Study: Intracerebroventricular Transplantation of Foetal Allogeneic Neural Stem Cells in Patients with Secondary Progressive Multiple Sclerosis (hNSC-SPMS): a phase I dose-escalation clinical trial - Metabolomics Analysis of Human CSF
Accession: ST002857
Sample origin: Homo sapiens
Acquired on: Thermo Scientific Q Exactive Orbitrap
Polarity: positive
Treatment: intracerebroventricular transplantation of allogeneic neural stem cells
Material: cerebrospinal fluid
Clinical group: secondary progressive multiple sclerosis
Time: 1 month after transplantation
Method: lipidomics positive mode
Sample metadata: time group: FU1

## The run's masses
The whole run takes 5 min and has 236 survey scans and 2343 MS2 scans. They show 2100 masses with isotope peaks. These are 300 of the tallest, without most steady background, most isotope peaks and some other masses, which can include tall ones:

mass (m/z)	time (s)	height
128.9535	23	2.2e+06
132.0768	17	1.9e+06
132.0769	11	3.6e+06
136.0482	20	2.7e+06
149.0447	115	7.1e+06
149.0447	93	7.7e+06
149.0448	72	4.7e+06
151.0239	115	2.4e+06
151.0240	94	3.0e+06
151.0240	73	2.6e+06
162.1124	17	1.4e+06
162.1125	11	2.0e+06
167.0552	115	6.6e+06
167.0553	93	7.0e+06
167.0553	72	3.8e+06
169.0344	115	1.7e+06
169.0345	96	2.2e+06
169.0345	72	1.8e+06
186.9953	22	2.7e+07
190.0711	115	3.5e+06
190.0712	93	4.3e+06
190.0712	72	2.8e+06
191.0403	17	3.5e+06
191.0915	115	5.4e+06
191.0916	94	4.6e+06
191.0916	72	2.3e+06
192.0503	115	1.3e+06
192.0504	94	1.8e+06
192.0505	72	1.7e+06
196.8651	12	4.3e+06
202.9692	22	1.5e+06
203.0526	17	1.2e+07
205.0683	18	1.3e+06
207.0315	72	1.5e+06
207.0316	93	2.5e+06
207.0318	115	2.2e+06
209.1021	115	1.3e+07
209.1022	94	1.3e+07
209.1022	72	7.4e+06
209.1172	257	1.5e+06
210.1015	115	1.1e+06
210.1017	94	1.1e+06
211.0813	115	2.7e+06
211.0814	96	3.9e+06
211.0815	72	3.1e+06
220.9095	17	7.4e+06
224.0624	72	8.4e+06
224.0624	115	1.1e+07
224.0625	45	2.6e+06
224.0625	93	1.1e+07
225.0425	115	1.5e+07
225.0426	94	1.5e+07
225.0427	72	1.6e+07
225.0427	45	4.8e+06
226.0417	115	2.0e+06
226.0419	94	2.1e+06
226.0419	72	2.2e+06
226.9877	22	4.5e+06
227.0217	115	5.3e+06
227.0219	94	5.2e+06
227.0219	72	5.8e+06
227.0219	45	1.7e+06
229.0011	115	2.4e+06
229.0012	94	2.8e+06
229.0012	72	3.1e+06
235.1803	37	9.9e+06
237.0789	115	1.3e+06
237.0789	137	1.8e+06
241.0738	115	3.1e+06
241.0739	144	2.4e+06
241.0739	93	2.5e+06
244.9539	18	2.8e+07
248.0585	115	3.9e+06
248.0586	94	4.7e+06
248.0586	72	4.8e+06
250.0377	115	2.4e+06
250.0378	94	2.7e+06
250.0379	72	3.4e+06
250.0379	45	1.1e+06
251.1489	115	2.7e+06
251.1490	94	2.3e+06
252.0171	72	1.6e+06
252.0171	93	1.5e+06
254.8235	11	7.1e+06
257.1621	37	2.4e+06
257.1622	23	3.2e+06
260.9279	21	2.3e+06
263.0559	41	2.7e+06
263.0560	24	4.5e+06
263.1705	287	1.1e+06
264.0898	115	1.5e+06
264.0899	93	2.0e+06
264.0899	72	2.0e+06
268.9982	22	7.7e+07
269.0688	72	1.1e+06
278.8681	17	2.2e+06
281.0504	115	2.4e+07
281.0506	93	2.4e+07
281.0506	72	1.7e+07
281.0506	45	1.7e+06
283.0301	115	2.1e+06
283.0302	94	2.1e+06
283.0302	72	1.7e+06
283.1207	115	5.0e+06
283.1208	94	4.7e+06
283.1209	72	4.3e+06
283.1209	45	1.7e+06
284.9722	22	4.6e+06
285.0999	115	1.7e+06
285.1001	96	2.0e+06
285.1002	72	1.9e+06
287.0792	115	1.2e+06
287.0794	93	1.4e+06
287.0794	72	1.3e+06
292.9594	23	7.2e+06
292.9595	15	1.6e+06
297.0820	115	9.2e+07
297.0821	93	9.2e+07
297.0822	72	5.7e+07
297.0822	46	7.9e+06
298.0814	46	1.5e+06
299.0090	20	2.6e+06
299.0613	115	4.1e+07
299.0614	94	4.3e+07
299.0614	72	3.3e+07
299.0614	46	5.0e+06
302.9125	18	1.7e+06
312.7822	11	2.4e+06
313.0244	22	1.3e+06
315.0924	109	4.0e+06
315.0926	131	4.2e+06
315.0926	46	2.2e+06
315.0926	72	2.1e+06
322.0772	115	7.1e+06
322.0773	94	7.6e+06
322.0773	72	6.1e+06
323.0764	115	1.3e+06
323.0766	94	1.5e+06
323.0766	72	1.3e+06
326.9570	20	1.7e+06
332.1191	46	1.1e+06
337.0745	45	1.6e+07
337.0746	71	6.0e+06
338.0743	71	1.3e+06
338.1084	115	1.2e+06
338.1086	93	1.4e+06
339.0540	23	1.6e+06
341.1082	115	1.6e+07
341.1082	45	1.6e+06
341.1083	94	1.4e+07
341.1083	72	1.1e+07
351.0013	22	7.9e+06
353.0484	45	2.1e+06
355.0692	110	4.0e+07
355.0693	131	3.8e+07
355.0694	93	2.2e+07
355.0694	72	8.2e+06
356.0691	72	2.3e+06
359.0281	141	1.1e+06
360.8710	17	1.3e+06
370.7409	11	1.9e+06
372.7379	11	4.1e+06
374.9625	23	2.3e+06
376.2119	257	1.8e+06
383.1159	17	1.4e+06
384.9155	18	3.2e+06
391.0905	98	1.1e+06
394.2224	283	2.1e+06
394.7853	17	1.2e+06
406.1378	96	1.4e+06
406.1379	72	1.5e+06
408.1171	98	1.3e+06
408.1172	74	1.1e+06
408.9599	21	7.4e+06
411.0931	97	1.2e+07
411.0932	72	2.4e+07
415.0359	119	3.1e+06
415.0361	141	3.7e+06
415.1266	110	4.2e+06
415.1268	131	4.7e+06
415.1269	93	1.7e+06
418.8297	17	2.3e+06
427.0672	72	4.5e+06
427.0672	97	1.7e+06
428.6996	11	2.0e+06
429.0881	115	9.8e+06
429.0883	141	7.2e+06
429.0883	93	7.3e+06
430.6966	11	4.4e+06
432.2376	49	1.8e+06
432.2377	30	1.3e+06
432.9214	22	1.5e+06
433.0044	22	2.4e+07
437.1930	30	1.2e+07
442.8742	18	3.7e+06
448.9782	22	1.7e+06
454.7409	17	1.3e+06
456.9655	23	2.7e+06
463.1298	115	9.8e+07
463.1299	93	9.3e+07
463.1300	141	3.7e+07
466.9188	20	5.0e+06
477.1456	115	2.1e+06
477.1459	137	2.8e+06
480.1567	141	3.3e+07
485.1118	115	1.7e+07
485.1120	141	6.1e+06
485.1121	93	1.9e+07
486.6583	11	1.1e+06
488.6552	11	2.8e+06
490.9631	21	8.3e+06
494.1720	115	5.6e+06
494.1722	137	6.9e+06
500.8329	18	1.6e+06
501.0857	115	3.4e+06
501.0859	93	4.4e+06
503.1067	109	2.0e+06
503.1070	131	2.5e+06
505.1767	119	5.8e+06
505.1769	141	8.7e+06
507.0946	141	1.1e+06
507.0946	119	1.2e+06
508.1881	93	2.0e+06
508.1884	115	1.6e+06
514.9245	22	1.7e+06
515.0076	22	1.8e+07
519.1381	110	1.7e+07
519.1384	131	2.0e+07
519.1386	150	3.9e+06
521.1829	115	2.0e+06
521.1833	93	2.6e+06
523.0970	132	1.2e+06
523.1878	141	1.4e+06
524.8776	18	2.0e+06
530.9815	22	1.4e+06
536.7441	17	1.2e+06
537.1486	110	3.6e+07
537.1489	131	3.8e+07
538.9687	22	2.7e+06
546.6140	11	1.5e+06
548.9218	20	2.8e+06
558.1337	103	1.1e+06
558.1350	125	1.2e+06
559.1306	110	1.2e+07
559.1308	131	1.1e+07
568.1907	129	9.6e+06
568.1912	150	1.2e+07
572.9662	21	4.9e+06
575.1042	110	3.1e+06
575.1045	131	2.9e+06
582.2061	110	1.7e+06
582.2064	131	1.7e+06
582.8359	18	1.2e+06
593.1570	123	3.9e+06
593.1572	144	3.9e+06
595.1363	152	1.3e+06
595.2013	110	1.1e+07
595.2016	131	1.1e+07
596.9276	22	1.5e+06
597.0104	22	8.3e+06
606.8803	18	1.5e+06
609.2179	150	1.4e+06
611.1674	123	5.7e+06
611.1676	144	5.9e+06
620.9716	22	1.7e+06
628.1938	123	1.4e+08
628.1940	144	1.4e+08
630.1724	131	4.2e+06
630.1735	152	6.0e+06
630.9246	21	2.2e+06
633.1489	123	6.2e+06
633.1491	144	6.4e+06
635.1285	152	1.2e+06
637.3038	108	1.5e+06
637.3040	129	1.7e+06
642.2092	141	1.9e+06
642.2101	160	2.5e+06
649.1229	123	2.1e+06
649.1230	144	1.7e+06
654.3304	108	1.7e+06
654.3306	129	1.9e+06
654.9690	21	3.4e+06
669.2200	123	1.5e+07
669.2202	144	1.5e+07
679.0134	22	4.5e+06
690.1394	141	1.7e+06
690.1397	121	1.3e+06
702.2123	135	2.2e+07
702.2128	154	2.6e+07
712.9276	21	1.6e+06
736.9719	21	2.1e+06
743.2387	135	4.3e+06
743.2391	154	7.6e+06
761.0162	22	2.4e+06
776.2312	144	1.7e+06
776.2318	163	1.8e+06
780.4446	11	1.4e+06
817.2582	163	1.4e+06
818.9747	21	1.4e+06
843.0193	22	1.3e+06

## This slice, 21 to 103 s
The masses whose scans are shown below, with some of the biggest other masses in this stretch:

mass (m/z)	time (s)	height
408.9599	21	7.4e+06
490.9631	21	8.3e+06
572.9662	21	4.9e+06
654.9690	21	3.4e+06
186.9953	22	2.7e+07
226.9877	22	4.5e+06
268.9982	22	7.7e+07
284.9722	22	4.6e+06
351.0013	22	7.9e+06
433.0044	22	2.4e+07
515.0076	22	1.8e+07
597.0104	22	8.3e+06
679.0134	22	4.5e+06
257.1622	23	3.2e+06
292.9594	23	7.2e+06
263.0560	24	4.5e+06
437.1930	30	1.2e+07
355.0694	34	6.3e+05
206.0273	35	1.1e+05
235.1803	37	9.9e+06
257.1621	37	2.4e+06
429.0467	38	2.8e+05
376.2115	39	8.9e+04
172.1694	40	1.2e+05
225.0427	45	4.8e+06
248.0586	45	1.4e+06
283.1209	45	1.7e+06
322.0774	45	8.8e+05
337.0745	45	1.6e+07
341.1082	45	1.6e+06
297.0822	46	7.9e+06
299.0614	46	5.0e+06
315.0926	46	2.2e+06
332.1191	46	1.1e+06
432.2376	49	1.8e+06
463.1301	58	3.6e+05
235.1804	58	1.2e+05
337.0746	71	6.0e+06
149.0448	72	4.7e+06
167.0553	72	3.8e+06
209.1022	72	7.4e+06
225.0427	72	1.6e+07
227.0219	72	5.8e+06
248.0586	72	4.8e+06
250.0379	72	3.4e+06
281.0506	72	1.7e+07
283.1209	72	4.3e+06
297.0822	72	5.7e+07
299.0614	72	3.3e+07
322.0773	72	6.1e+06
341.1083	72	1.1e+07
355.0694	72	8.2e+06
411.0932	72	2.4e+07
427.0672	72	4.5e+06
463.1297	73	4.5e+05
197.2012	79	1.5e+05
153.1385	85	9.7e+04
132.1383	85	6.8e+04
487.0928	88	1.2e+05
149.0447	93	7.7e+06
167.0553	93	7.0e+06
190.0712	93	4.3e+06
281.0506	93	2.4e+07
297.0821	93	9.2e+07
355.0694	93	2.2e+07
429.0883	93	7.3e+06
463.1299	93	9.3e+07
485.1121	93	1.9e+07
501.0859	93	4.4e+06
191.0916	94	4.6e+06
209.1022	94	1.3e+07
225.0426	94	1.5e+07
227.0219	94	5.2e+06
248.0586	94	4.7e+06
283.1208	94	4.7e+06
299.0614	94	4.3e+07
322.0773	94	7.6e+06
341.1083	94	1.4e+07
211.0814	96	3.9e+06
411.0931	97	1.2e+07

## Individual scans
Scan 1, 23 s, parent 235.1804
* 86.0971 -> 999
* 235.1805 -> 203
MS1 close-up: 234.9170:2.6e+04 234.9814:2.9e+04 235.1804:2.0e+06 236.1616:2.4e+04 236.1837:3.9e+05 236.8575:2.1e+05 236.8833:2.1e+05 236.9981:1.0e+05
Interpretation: Ion C14H23N2O+, likely [M+H]+ of C14H22N2O; structure open. Estimated probability 0.89.

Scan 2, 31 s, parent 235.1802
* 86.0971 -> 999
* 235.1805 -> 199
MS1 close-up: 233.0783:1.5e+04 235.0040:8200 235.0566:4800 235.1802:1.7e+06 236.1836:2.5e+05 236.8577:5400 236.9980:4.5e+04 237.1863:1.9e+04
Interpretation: Ion C14H23N2O+, likely [M+H]+ of C14H22N2O; structure open. This scan alone may not settle the call. Estimated probability 0.90.

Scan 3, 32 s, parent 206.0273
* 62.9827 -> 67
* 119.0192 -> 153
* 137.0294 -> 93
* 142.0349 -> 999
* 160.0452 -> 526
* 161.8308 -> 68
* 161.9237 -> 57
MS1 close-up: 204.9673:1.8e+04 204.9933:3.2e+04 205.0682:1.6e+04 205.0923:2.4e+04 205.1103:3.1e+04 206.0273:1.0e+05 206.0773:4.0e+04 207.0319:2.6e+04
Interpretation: Reads as magnesium adduct ion (MgC5H10O7+). Estimated probability 0.63.

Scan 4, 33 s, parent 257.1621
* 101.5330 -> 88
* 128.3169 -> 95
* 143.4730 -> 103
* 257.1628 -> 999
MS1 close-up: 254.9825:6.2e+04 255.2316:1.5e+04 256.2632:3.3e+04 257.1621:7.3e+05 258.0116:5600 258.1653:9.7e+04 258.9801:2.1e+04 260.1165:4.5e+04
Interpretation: Appears at about the same time as scan 1, and together they fit one molecule, C14H22N2O, as [M+H]+ there and [M+Na]+ here. The ion is then C14H22N2NaO+.

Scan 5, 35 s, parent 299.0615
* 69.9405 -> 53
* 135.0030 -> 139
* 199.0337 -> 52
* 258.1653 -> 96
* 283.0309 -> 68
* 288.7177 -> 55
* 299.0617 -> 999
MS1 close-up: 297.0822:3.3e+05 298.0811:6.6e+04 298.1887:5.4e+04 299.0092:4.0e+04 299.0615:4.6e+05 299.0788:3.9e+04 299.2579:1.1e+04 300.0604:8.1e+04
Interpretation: [M+H]+ of C12H15N2O3PS; best candidate, uncertain: Quinalphos, CCOP(=S)(OCC)Oc1cnc2ccccc2n1. Estimated probability 0.53.
Possible structures for C12H15N2O3PS [M+H]+ (probability): 0.53 Quinalphos, CCOP(=S)(OCC)Oc1cnc2ccccc2n1; 0.47 not listed

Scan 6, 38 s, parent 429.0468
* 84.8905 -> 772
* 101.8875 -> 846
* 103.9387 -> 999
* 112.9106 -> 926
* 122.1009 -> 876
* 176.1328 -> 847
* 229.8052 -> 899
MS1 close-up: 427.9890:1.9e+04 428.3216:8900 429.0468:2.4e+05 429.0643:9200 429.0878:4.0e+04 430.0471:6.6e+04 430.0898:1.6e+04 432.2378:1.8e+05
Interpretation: Likely inorganic or metal-containing ion. Estimated probability 0.65.

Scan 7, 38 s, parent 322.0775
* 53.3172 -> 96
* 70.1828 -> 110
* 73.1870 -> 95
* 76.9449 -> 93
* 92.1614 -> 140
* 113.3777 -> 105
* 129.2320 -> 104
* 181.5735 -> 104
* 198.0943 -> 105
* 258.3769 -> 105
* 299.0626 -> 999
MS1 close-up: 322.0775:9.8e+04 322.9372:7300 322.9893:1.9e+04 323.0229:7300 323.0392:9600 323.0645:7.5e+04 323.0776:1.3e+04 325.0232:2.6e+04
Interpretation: Likely siloxane background ion. This scan alone may not settle the call. Estimated probability 0.93.

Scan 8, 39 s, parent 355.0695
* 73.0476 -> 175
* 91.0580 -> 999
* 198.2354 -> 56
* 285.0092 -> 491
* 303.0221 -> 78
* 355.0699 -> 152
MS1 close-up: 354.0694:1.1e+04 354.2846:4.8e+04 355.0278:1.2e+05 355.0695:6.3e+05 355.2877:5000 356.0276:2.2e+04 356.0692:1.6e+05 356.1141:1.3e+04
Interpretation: Likely siloxane background ion. Estimated probability 0.95.

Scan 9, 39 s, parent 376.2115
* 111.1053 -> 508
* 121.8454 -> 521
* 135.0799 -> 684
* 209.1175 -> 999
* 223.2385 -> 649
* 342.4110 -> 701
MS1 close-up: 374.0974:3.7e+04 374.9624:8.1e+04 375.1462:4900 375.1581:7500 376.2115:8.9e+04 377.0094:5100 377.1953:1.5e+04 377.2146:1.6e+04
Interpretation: Ion formula probably C21H30NO5+. Estimated probability 0.63.

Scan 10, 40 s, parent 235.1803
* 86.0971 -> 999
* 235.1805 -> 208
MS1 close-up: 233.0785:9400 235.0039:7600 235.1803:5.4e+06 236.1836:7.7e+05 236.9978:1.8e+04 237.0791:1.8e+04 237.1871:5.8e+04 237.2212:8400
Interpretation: Ion C14H23N2O+, likely [M+H]+ of C14H22N2O; structure open. This scan alone may not settle the call. Estimated probability 0.83.

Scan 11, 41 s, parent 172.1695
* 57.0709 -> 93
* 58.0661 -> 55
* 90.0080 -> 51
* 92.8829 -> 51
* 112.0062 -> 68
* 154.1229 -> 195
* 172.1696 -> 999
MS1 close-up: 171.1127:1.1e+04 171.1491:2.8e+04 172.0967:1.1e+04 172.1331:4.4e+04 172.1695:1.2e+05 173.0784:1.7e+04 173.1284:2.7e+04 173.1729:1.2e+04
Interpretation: Ion C10H22NO+, likely [M+H]+ of C10H21NO; structure open.

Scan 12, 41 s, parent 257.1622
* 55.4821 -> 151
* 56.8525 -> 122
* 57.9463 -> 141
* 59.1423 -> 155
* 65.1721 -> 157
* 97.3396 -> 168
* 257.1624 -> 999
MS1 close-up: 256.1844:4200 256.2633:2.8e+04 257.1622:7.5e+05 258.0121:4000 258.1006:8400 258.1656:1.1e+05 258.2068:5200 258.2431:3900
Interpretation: This mass peaks at the same time as that of scan 1, and the two masses fit one molecule, C14H22N2O, as [M+H]+ there and [M+Na]+ here. The ion is then C14H22N2NaO+.

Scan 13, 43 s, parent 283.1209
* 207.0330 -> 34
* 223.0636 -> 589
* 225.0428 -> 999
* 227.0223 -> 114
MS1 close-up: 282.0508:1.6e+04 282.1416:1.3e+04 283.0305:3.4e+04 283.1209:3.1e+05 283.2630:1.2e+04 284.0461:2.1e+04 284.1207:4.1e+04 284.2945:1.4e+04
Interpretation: Likely siloxane background ion. Estimated probability 0.95.

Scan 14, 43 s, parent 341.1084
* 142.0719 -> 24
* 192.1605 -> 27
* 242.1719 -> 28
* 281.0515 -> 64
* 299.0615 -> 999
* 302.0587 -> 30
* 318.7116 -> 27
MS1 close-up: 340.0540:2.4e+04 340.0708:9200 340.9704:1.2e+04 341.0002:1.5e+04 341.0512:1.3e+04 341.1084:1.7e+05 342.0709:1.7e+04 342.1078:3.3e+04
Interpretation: Likely siloxane background ion. Estimated probability 0.95.

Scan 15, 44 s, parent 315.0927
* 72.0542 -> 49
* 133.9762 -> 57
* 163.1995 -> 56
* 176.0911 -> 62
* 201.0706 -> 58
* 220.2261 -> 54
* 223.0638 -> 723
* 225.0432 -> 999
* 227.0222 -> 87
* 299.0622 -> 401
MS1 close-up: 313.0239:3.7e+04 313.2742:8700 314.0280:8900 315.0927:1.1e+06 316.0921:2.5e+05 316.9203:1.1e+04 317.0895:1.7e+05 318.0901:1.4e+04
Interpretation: Likely siloxane background ion. Estimated probability 0.95.

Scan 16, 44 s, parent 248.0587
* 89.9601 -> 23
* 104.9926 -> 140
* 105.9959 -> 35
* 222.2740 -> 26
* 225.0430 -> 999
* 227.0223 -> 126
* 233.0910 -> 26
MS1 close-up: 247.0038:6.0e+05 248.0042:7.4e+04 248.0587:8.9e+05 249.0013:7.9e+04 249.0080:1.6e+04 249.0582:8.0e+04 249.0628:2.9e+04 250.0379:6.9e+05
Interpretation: Likely siloxane background ion. Estimated probability 0.95.

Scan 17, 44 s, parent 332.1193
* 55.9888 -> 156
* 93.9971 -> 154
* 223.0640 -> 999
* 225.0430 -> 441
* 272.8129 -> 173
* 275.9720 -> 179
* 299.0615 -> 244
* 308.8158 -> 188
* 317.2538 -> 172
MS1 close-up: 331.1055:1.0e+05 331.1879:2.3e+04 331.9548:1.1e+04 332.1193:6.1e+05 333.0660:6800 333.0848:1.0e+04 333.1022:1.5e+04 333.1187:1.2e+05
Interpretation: Likely siloxane background ion. Estimated probability 0.95.

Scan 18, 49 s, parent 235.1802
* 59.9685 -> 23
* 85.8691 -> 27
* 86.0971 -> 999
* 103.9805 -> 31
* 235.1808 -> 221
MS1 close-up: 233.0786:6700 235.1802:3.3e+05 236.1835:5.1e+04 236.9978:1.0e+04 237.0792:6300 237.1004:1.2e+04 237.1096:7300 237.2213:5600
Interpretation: Ion C14H23N2O+, likely [M+H]+ of C14H22N2O; structure open. Estimated probability 0.93.

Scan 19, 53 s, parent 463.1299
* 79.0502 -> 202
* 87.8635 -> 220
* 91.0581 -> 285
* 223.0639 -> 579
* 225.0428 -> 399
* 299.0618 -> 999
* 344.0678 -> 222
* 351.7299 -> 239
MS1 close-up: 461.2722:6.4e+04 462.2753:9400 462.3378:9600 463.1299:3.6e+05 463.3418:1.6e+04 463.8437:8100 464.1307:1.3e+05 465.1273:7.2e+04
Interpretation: Likely siloxane background ion. Estimated probability 0.94.

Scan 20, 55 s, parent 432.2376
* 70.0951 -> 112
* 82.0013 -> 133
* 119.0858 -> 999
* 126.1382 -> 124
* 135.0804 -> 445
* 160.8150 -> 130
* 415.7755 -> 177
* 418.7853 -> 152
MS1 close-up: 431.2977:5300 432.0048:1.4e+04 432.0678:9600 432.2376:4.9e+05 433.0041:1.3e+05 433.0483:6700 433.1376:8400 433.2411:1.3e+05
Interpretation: Fragment formulas: 135.0804 C9H11O+, 119.0858 C9H11+. Ion formula probably C24H34NO6+. Estimated probability 0.68.

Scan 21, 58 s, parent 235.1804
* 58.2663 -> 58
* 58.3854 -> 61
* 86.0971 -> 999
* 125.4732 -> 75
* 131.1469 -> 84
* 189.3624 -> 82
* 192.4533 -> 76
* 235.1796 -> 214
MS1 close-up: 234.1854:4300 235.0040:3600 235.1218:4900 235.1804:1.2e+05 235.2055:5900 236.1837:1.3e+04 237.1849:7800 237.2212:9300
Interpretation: Ion C14H23N2O+, likely [M+H]+ of C14H22N2O; structure open. This scan alone may not settle the call. Estimated probability 0.86.

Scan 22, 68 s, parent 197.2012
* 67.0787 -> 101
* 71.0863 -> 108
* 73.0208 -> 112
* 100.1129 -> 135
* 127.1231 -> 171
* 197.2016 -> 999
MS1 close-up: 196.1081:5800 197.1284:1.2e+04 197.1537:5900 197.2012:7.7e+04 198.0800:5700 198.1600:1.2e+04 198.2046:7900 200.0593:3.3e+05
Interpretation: Ion formula C12H25N2+; adduct and structure open. Estimated probability 0.97.
Possible structures for C12H24N2 [M+H]+ (probability): 0.08 2-[di(pentan-2-yl)amino]acetonitrile, CCCC(C)N(CC#N)C(C)CCC; 0.03 CCCCCN(CCC#N)CCCC (in silico); 0.89 not listed

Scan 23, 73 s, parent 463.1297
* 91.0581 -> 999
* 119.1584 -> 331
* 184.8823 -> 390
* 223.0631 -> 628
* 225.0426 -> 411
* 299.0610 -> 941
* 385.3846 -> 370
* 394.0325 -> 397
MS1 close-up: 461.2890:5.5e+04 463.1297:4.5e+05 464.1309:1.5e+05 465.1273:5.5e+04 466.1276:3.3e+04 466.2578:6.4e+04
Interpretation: Likely siloxane background ion. Estimated probability 0.94.

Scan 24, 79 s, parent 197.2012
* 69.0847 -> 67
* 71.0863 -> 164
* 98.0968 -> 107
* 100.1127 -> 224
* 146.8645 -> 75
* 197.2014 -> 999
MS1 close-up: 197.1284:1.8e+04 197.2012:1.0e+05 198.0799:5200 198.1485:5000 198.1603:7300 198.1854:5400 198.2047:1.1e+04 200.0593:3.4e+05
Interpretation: Ion formula C12H25N2+; adduct and structure open. Estimated probability 0.98.

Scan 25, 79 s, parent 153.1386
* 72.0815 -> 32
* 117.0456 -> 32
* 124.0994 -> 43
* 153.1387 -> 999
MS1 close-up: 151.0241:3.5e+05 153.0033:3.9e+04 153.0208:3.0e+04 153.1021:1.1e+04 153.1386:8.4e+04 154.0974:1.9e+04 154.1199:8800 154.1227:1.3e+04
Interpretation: Ion formula C9H17N2+; adduct and structure open. Estimated probability 0.94.

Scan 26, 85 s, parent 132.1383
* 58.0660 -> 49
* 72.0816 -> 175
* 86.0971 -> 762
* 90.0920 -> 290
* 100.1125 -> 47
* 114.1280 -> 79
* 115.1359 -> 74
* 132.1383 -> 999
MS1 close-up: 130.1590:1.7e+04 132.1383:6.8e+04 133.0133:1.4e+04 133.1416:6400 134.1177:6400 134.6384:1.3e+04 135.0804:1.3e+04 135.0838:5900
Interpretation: Peaks explained: 90.0920 C4H12NO+, 86.0971 C5H12N+, 72.0816 C4H10N+. Ion C7H18NO+, likely [M+H]+ of C7H17NO; structure open. Estimated probability 0.79. Likely class: Organonitrogen compounds.
Possible structures for C7H17NO [M+H]+ (probability): 0.13 N-methyl-N-propylpropan-1-amine oxide, CCC[N+](C)([O-])CCC (in silico); 0.87 not listed

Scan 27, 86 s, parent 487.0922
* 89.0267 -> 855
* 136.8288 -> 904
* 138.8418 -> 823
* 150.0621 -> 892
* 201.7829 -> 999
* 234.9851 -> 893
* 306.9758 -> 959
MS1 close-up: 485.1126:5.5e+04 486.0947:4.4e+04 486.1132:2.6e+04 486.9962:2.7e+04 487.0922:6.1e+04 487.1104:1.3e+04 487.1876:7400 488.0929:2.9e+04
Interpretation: Likely inorganic or metal-containing ion. Estimated probability 0.65.

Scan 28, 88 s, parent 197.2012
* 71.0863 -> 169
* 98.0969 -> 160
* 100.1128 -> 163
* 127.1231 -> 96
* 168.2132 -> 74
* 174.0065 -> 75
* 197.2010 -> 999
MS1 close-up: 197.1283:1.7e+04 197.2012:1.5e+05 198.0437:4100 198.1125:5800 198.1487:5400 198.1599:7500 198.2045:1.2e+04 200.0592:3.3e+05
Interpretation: Ion formula C12H25N2+; adduct and structure open. Estimated probability 0.99.

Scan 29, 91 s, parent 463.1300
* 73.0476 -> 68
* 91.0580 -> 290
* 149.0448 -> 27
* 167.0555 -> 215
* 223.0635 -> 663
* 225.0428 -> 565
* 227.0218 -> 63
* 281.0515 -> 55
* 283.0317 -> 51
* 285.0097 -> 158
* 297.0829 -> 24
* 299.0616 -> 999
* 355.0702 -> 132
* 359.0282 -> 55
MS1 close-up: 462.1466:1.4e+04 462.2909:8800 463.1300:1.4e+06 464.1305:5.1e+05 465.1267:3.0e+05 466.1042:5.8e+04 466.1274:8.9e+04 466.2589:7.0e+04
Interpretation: Likely siloxane background ion. Estimated probability 0.90.

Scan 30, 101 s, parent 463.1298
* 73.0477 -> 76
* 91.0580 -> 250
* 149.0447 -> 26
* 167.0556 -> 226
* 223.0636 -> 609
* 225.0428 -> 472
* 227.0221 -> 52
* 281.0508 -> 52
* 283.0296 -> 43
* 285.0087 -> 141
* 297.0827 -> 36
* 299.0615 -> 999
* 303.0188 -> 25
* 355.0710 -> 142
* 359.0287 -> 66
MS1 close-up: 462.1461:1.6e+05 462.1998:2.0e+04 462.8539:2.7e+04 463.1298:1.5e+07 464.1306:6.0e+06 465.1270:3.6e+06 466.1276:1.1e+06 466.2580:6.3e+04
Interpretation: Likely siloxane background ion. Estimated probability 0.90.

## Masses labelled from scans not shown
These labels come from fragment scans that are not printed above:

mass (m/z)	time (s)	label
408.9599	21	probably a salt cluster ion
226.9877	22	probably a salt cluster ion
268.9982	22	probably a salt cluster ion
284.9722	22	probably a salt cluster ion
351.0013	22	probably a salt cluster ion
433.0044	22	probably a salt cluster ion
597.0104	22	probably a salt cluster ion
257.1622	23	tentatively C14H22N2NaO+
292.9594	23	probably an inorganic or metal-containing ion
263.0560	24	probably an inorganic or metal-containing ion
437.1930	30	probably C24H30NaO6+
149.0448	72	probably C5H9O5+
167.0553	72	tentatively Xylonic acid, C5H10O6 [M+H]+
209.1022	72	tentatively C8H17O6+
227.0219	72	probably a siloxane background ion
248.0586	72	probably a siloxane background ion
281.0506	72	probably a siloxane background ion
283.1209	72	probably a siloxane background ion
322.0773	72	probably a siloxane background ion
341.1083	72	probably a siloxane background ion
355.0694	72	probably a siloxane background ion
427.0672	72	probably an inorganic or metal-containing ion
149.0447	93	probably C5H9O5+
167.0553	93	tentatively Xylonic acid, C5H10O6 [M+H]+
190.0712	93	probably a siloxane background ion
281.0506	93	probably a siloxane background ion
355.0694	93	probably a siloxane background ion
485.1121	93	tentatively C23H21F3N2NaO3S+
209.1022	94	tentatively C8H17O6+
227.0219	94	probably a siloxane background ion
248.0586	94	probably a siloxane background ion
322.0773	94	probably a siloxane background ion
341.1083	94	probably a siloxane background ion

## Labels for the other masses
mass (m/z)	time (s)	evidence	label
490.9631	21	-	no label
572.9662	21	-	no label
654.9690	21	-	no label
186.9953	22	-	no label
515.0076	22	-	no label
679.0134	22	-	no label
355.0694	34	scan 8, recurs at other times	probably a siloxane background ion (perhaps background, or a peak's tail)
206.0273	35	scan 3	probably a magnesium adduct ion
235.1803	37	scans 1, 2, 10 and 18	probably C14H22N2O [M+H]+
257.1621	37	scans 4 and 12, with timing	probably [M+Na]+ of the molecule that gives 235.1803 (C14H22N2O)
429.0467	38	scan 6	probably an inorganic or metal-containing ion
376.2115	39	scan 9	tentatively C21H30NO5+
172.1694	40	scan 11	probably C10H21NO [M+H]+
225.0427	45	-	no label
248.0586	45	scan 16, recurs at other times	probably a siloxane background ion (perhaps background, or a peak's tail)
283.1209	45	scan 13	probably a siloxane background ion
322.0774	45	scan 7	probably a siloxane background ion
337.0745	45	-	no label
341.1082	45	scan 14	probably a siloxane background ion
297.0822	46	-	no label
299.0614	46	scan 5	tentatively Quinalphos, C12H15N2O3PS [M+H]+
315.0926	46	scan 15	probably a siloxane background ion
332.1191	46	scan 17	probably a siloxane background ion
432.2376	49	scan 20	tentatively C24H34NO6+
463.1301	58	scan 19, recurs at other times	probably a siloxane background ion (perhaps background, or a peak's tail)
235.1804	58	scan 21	probably C14H22N2O [M+H]+
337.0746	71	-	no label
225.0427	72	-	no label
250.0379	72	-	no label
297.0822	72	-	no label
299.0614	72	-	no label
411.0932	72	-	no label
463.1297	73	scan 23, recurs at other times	probably a siloxane background ion (perhaps background, or a peak's tail)
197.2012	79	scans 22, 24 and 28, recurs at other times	C12H25N2+ (perhaps background, or a peak's tail)
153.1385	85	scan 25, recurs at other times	C9H17N2+ (perhaps background, or a peak's tail)
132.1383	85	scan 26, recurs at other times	probably C7H17NO [M+H]+ (perhaps background, or a peak's tail)
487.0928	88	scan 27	probably an inorganic or metal-containing ion
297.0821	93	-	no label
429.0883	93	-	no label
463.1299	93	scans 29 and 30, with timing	probably [M+H]+ of the molecule that gives 485.1121 (tentatively C23H21F3N2O3S)
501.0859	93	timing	probably [M+K]+ of the molecule that gives 485.1121 (tentatively C23H21F3N2O3S)
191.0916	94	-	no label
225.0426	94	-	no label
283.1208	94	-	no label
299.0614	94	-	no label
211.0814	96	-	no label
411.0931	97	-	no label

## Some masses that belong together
- At 37 s, 2 masses probably come from one molecule, C14H22N2O: 235.1803 [M+H]+ and 257.1621 [M+Na]+.
- At 93 s, 3 masses probably come from one molecule, C23H21F3N2O3S: 485.1121 [M+Na]+, 463.1299 [M+H]+ and 501.0859 [M+K]+.